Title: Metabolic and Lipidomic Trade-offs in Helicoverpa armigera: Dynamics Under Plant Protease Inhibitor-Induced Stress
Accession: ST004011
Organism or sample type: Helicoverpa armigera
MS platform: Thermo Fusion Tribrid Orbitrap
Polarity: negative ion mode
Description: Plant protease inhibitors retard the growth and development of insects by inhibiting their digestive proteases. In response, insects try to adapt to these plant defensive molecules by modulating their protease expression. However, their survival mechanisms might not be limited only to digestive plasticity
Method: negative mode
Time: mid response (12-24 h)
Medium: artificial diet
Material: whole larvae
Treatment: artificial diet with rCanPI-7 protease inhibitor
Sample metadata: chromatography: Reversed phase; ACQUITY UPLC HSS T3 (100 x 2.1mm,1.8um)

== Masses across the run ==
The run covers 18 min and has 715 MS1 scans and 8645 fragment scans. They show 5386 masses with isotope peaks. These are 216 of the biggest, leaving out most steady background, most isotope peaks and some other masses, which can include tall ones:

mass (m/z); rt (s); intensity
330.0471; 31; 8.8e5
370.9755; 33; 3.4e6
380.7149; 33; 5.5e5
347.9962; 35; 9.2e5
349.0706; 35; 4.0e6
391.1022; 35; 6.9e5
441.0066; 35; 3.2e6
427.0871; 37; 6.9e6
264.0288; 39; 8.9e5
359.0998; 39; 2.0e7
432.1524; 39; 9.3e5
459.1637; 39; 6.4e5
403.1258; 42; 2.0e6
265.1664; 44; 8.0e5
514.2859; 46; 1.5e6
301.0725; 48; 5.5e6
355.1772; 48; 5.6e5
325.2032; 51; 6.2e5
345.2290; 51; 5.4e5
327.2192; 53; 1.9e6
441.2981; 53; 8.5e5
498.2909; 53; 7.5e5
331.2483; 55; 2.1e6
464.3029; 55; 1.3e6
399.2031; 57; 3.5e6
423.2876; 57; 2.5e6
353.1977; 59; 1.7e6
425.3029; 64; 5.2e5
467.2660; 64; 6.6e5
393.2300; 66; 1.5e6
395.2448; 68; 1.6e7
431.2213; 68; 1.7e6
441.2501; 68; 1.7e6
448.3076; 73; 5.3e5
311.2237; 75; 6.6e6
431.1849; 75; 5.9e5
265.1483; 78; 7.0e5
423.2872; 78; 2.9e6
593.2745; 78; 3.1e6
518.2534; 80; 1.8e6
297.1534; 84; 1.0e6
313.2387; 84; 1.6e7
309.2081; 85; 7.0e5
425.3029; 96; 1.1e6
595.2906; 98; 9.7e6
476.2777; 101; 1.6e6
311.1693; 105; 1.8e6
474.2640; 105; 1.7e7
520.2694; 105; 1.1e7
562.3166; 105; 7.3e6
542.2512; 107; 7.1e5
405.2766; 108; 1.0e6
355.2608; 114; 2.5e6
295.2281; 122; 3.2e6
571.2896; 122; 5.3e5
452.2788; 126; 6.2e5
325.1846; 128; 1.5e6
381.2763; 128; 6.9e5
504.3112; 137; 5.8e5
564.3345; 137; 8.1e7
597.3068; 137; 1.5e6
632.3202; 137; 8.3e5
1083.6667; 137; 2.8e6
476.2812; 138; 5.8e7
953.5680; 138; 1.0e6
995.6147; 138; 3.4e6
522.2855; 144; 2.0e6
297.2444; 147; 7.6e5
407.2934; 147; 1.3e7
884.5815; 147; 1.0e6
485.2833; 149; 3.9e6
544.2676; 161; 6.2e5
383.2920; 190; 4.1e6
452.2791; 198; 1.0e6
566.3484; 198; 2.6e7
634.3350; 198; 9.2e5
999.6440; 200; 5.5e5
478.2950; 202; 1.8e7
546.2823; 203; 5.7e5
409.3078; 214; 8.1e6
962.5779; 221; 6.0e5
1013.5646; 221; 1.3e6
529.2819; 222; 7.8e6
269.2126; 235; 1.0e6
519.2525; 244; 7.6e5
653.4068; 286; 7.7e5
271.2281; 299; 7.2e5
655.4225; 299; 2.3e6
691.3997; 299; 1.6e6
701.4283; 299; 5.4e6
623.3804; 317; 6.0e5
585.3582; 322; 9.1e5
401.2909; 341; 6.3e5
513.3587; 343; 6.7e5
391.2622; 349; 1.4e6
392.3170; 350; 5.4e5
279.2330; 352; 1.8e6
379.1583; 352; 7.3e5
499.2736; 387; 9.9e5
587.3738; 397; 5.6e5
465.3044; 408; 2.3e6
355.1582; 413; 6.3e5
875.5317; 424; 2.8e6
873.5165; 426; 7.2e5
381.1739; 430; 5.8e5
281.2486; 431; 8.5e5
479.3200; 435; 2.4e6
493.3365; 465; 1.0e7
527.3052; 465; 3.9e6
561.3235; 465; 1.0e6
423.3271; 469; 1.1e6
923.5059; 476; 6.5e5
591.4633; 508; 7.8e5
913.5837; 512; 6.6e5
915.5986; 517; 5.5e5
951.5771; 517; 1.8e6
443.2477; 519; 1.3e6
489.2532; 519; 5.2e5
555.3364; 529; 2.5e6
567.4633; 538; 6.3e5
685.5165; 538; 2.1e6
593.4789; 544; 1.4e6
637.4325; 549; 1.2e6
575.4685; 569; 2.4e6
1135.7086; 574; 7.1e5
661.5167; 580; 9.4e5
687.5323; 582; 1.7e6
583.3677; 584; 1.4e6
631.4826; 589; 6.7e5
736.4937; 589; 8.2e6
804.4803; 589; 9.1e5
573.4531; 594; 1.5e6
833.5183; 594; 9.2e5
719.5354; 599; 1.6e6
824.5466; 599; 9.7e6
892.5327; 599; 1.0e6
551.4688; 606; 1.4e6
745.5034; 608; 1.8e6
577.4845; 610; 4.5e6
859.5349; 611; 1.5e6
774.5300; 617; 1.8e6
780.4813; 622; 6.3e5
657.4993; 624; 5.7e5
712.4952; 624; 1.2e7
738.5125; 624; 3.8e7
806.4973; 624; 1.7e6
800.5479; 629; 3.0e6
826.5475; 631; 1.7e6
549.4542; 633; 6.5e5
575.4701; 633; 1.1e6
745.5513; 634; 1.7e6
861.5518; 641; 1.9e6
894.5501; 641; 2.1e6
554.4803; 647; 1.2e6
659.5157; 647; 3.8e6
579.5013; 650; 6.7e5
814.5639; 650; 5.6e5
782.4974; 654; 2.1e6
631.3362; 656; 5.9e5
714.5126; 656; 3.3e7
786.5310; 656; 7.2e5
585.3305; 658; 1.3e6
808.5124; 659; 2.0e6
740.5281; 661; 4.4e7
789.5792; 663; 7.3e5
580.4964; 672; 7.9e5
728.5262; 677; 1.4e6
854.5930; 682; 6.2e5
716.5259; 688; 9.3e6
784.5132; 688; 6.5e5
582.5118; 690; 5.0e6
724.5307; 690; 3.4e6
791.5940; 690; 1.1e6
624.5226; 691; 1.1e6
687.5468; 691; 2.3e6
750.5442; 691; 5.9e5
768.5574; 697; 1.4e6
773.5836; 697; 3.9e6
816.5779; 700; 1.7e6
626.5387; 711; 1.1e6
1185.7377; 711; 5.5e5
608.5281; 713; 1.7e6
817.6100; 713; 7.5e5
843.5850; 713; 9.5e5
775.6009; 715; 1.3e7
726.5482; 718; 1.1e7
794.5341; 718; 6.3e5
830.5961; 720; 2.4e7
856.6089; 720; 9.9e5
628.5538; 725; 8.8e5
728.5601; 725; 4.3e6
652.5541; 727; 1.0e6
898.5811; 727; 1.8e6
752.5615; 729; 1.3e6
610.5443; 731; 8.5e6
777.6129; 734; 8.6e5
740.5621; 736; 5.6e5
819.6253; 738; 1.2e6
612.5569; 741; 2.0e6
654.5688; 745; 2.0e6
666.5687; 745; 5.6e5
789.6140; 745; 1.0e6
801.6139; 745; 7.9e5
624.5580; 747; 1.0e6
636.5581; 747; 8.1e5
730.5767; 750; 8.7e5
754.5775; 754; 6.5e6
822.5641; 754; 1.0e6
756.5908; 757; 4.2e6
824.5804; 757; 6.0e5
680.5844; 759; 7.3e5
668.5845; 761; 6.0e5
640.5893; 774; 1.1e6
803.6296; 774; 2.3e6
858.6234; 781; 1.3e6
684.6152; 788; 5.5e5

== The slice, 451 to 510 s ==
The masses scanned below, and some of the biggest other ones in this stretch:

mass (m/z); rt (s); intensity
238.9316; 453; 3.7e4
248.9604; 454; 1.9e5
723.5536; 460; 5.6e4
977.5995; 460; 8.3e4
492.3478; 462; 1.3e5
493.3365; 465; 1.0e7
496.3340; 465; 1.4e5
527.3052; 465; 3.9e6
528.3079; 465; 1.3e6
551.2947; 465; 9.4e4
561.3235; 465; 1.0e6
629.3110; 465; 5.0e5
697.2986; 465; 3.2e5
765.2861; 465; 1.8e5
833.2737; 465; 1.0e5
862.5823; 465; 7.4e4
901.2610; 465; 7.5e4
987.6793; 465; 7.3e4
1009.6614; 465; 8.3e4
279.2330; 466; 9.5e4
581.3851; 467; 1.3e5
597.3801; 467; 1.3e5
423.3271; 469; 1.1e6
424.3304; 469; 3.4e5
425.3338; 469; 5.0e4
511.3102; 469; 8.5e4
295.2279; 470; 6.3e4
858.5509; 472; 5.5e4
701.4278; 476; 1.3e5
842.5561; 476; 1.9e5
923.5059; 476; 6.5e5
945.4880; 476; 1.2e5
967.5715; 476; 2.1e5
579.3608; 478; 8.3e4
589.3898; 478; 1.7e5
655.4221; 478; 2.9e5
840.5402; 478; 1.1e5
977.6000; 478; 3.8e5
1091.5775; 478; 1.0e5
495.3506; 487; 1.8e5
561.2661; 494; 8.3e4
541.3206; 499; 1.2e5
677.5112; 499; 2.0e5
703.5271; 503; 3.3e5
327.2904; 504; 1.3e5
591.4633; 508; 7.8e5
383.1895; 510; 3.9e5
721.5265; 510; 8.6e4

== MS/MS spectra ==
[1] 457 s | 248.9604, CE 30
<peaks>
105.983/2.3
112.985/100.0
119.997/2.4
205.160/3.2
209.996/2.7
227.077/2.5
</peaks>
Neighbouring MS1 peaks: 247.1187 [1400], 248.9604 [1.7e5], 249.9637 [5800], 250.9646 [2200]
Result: Reads as inorganic or metal-containing ion.

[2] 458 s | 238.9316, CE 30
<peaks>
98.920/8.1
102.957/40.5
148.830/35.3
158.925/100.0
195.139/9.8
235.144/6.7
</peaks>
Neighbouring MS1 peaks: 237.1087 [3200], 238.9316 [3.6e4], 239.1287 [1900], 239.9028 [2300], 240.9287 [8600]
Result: Reads as inorganic or metal-containing ion.

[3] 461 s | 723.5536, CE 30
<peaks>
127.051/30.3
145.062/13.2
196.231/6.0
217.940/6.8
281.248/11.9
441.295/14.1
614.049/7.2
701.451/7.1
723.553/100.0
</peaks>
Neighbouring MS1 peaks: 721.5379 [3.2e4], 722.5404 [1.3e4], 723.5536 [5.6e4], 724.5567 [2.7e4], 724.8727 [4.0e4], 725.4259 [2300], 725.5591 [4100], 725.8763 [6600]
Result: Formula candidates: C41H75N2O8- 0.56. Under C41H75N2O8-: assigned product ions: 441.295 C23H41N2O6-, 281.248 C18H33O2-, 145.062 C5H9N2O3-, 127.051 C5H7N2O2-. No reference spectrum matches.

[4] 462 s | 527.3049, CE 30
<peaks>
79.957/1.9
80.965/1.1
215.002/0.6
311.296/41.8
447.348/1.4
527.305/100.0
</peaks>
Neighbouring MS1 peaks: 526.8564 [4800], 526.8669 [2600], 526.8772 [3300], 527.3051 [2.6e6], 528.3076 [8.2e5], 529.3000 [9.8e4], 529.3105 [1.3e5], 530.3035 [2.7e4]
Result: Likely formula C28H48O7S ([M-H]-, ion C28H47O7S-).
Fragment ions:
  527.305: precursor
  311.296: C20H39O2-

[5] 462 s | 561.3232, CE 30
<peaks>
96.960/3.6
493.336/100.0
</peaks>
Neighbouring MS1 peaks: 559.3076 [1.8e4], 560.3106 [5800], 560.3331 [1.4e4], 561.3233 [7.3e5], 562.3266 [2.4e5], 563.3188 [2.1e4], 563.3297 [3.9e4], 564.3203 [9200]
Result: [M-H+HCOONa]- of C29H50O4S; a weak lead is beta-Sitosteryl sulfate, CCC(CCC(C)C1CCC2C3CC=C4CC(OS(=O)(=O)O)CCC4(C)C3CCC12C)C(C)C or something close to it. This ion alone may not settle the call.

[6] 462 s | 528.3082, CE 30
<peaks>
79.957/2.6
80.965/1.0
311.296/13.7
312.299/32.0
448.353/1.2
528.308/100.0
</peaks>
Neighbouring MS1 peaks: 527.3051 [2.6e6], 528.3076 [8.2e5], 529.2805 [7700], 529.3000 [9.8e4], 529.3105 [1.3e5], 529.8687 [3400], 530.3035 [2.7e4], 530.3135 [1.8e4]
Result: Ion formula probably C28H47O7S-. What was isolated is the M+1 isotope of that ion.

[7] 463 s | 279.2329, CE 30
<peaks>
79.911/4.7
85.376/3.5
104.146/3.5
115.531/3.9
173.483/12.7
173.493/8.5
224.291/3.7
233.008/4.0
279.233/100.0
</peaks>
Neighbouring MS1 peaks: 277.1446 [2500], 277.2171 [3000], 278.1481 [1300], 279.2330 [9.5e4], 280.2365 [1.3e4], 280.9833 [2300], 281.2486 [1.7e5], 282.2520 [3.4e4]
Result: Ion formula probably C18H31O2-. This scan alone may not settle the call.

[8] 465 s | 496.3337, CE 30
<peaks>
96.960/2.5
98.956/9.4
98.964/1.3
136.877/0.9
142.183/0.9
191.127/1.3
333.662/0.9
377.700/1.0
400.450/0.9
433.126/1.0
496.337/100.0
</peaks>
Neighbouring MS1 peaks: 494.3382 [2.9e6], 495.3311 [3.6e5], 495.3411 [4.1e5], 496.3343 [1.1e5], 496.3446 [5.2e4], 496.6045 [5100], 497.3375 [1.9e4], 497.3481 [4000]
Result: Formula candidates: C24H52NO5P2- 0.09. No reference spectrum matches.

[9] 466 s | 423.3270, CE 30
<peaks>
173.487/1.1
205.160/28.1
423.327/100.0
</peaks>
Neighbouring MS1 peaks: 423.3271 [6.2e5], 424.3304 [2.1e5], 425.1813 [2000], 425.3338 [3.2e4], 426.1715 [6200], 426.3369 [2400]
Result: Likely formula C29H44O2 ([M-H]-, ion C29H43O2-). This scan alone may not settle the call.
Fragment ions:
  423.327: precursor
  205.160: C14H21O-
Chance of each structure for C29H44O2 [M-H]-:
  CC(C)(C)c1cc(Cc2cc(C(C)(C)C)cc(C(C)(C)C)c2O)c(O)c(C(C)(C)C)c1: 0.12
  Antioxidant 702, CC(C)(C)c1cc(Cc2cc(C(C)(C)C)c(O)c(C(C)(C)C)c2)cc(C(C)(C)C)c1O: 0.08
  2,6-dibutyl-4-[(2,6-dibutyl-4-hydroxyphenyl)methyl]phenol, CCCCc1cc(Cc2c(CCCC)cc(O)cc2CCCC)cc(CCCC)c1O: 0.06
  CCCCCCCc1cc(C)cc(Cc2cc(C)cc(CCCCCCC)c2O)c1O: 0.05
  something else: 0.69

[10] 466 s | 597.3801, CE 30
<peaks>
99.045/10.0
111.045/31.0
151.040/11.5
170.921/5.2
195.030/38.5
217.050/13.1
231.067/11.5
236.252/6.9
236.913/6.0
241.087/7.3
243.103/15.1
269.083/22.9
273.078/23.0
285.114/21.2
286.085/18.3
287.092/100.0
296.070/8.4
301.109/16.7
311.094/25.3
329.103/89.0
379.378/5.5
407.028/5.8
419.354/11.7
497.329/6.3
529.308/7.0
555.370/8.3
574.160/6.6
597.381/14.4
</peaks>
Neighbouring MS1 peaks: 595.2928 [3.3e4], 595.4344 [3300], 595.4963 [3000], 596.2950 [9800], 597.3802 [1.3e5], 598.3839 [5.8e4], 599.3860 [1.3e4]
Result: Ion formula probably C36H53O7-.
Fragment ions:
  597.381: precursor
  555.370: C34H51O6- loss of C2H2O
  497.329: C31H45O5- loss of C5H8O2
  419.354: C27H47O3- loss of C9H6O4
  329.103: C18H17O6-
  311.094: C18H15O5-
  301.109: C17H17O5-
  287.092: C16H15O5-
  286.085: C16H14O5-•
  285.114: C17H17O4-
  273.078: C15H13O5-
  269.083: C16H13O4-
  243.103: C15H15O3-
  241.087: C15H13O3-
  231.067: C13H11O4-
  217.050: C12H9O4-
  195.030: C9H7O5-
  151.040: C8H7O3-
  111.045: C6H7O2-
  99.045: C5H7O2-

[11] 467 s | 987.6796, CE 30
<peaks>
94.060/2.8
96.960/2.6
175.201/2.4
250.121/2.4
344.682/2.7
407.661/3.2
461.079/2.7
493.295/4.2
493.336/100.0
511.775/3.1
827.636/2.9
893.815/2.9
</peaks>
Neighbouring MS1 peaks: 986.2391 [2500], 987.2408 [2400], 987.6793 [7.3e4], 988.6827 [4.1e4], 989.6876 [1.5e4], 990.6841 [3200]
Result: Comes out with scan 5, and together they fit one molecule, C29H50O4S, as [M-H+HCOONa]- there and [2M-H]- here. So this ion is probably C58H99O8S2-.
Fragment ions:
  493.336: C29H49O4S-

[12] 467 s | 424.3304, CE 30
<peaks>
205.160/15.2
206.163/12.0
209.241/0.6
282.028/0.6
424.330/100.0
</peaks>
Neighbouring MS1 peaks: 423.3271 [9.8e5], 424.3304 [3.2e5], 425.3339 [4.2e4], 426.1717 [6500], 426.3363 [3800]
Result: Likely formula C29H44O2 ([M-H]-, ion C29H43O2-). What was isolated is the M+1 isotope of that ion.

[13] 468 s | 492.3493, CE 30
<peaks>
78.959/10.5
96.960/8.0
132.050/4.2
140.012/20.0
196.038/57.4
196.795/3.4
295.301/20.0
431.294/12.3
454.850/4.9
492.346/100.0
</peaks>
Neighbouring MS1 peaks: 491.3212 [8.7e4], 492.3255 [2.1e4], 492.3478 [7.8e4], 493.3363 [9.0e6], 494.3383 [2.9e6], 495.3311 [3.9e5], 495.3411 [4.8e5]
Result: Ion formula C25H51NO6P-; adduct and structure open. Class: Glycerophospholipids.
Fragment ions:
  492.346: precursor
  431.294: C23H44O5P- loss of C2H7NO
  295.301: C20H39O- loss of C5H12NO5P
  196.038: C5H11NO5P-
  140.012: C2H7NO4P-
  78.959: O3P-

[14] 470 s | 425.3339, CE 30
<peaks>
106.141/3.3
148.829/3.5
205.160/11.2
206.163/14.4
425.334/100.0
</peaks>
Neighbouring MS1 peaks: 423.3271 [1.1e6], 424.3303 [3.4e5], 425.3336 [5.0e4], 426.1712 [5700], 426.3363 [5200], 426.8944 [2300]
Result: Ion formula probably C29H43O2-. What was isolated is the M+2 isotope of that ion.

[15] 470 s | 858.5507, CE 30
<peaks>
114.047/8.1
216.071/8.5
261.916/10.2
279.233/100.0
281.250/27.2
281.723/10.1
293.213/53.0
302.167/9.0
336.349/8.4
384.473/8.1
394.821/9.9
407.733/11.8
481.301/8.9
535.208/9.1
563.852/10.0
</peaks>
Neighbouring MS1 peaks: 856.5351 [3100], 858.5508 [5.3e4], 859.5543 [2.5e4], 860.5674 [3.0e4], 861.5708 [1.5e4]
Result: Ion formula probably C45H81NO12P-. This scan alone may not settle the call.
Fragment ions:
  293.213: C18H29O3-
  281.250: C18H33O2-
  279.233: C18H31O2-

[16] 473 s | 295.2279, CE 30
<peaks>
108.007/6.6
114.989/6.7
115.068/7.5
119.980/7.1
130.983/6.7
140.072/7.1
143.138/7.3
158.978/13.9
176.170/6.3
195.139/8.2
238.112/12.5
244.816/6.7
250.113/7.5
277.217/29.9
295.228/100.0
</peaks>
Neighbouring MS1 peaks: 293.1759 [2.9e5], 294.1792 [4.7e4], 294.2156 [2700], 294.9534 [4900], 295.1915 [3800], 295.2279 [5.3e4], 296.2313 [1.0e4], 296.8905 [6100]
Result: Ion formula C18H31O3-; adduct and structure open.

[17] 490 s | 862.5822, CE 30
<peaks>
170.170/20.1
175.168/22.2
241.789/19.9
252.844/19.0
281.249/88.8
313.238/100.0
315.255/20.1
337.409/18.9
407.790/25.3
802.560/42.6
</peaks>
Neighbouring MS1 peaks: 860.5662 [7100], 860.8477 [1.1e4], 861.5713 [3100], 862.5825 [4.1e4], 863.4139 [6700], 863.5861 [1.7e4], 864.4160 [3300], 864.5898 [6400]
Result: Likely formula C44H84NO10P ([M+HCOO]-, ion C45H85NO12P-). Class: Glycerophospholipids.
Fragment ions:
  802.560: C43H81NO10P- loss of C2H4O2
  315.255: C18H35O4-
  313.238: C18H33O4-
  281.249: C18H33O2-

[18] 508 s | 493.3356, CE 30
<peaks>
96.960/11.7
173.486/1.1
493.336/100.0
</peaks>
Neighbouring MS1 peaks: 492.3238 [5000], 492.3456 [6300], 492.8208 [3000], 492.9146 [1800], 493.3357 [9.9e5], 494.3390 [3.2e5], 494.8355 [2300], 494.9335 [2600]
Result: This mass peaks at the same time as that of scan 5, and together they fit one molecule, C29H50O4S, as [M-H+HCOONa]- there and [M-H]- here. So this ion is probably C29H49O4S-.
Fragment ions:
  493.336: precursor
  96.960: HO4S-
Chance of each structure for C29H50O4S [M-H]-:
  CCC(CCC(C)C1CCC2C3=CCC4CC(OS(=O)(=O)O)CCC4(C)C3CCC21C)C(C)C: 0.17
  CC(C)CCCC(C)C1CCC2(C)C3CC=C4CC(OS(=O)(=O)O)CCC4(C)C3(C)CCC12C: 0.03
  something else: 0.80

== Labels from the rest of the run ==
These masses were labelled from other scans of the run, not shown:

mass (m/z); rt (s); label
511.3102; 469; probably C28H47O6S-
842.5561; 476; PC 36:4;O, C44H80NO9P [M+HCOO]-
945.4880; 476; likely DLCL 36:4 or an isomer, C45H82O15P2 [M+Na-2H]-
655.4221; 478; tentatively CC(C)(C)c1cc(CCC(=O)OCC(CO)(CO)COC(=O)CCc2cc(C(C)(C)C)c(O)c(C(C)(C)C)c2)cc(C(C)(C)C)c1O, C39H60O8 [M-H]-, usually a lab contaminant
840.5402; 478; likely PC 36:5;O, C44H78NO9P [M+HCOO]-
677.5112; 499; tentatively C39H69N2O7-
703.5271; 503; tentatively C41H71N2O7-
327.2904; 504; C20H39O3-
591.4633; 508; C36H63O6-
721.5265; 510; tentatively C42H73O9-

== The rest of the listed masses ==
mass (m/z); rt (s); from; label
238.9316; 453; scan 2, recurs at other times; probably an inorganic or metal-containing ion (perhaps background, or a peak's tail)
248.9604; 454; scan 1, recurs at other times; probably an inorganic or metal-containing ion (perhaps background, or a peak's tail)
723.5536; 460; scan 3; unknown
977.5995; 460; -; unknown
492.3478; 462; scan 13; C25H51NO6P-
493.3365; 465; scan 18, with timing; probably [M-H]- of the molecule that gives 561.3235 (tentatively beta-Sitosteryl sulfate or an isomer)
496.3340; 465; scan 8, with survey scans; probably an isotope peak of 493.3365
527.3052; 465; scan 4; probably C28H48O7S [M-H]-
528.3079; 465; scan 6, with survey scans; probably an isotope peak of 527.3052
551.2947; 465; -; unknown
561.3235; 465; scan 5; tentatively beta-Sitosteryl sulfate or an isomer, C29H50O4S [M-H+HCOONa]-
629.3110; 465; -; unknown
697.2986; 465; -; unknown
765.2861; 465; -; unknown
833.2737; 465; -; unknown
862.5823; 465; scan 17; probably C44H84NO10P [M+HCOO]-
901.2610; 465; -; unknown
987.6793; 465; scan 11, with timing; probably [2M-H]- of the molecule that gives 561.3235 (tentatively beta-Sitosteryl sulfate or an isomer)
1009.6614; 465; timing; probably [2M+Na-2H]- of the molecule that gives 561.3235 (tentatively beta-Sitosteryl sulfate or an isomer)
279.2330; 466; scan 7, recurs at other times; tentatively C18H31O2- (perhaps background, or a peak's tail)
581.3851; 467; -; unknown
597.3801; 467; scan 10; tentatively C36H53O7-
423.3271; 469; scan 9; probably C29H44O2 [M-H]-
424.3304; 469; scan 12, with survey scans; probably an isotope peak of 423.3271
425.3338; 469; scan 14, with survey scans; probably an isotope peak of 423.3271
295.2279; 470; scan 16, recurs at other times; probably C18H31O3- (perhaps background, or a peak's tail)
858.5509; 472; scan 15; tentatively C45H81NO12P-
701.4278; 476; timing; probably [M+HCOO]- of the molecule that gives 655.4221 (C39H60O8), usually a lab contaminant
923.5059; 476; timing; probably [M-H]- of the molecule that gives 945.4880 (likely DLCL 36:4 or an isomer)
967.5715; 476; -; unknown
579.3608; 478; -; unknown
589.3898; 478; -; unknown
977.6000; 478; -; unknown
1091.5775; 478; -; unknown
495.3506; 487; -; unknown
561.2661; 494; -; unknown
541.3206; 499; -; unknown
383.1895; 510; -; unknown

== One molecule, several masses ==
- At 465 s, 4 masses probably come from one molecule, tentatively beta-Sitosteryl sulfate or an isomer (C29H50O4S): 561.3235 [M-H+HCOONa]-, 493.3365 [M-H]-, 987.6793 [2M-H]- and 1009.6614 [2M+Na-2H]-.
- At 476 s, 2 masses probably come from one molecule, likely DLCL 36:4 or an isomer (C45H82O15P2): 945.4880 [M+Na-2H]- and 923.5059 [M-H]-.
- At 478 s, 2 masses probably come from one molecule, tentatively CC(C)(C)c1cc(CCC(=O)OCC(CO)(CO)COC(=O)CCc2cc(C(C)(C)C)c(O)c(C(C)(C)C)c2)cc(C(C)(C)C)c1O (C39H60O8), usually a lab contaminant: 655.4221 [M-H]- and 701.4278 [M+HCOO]-.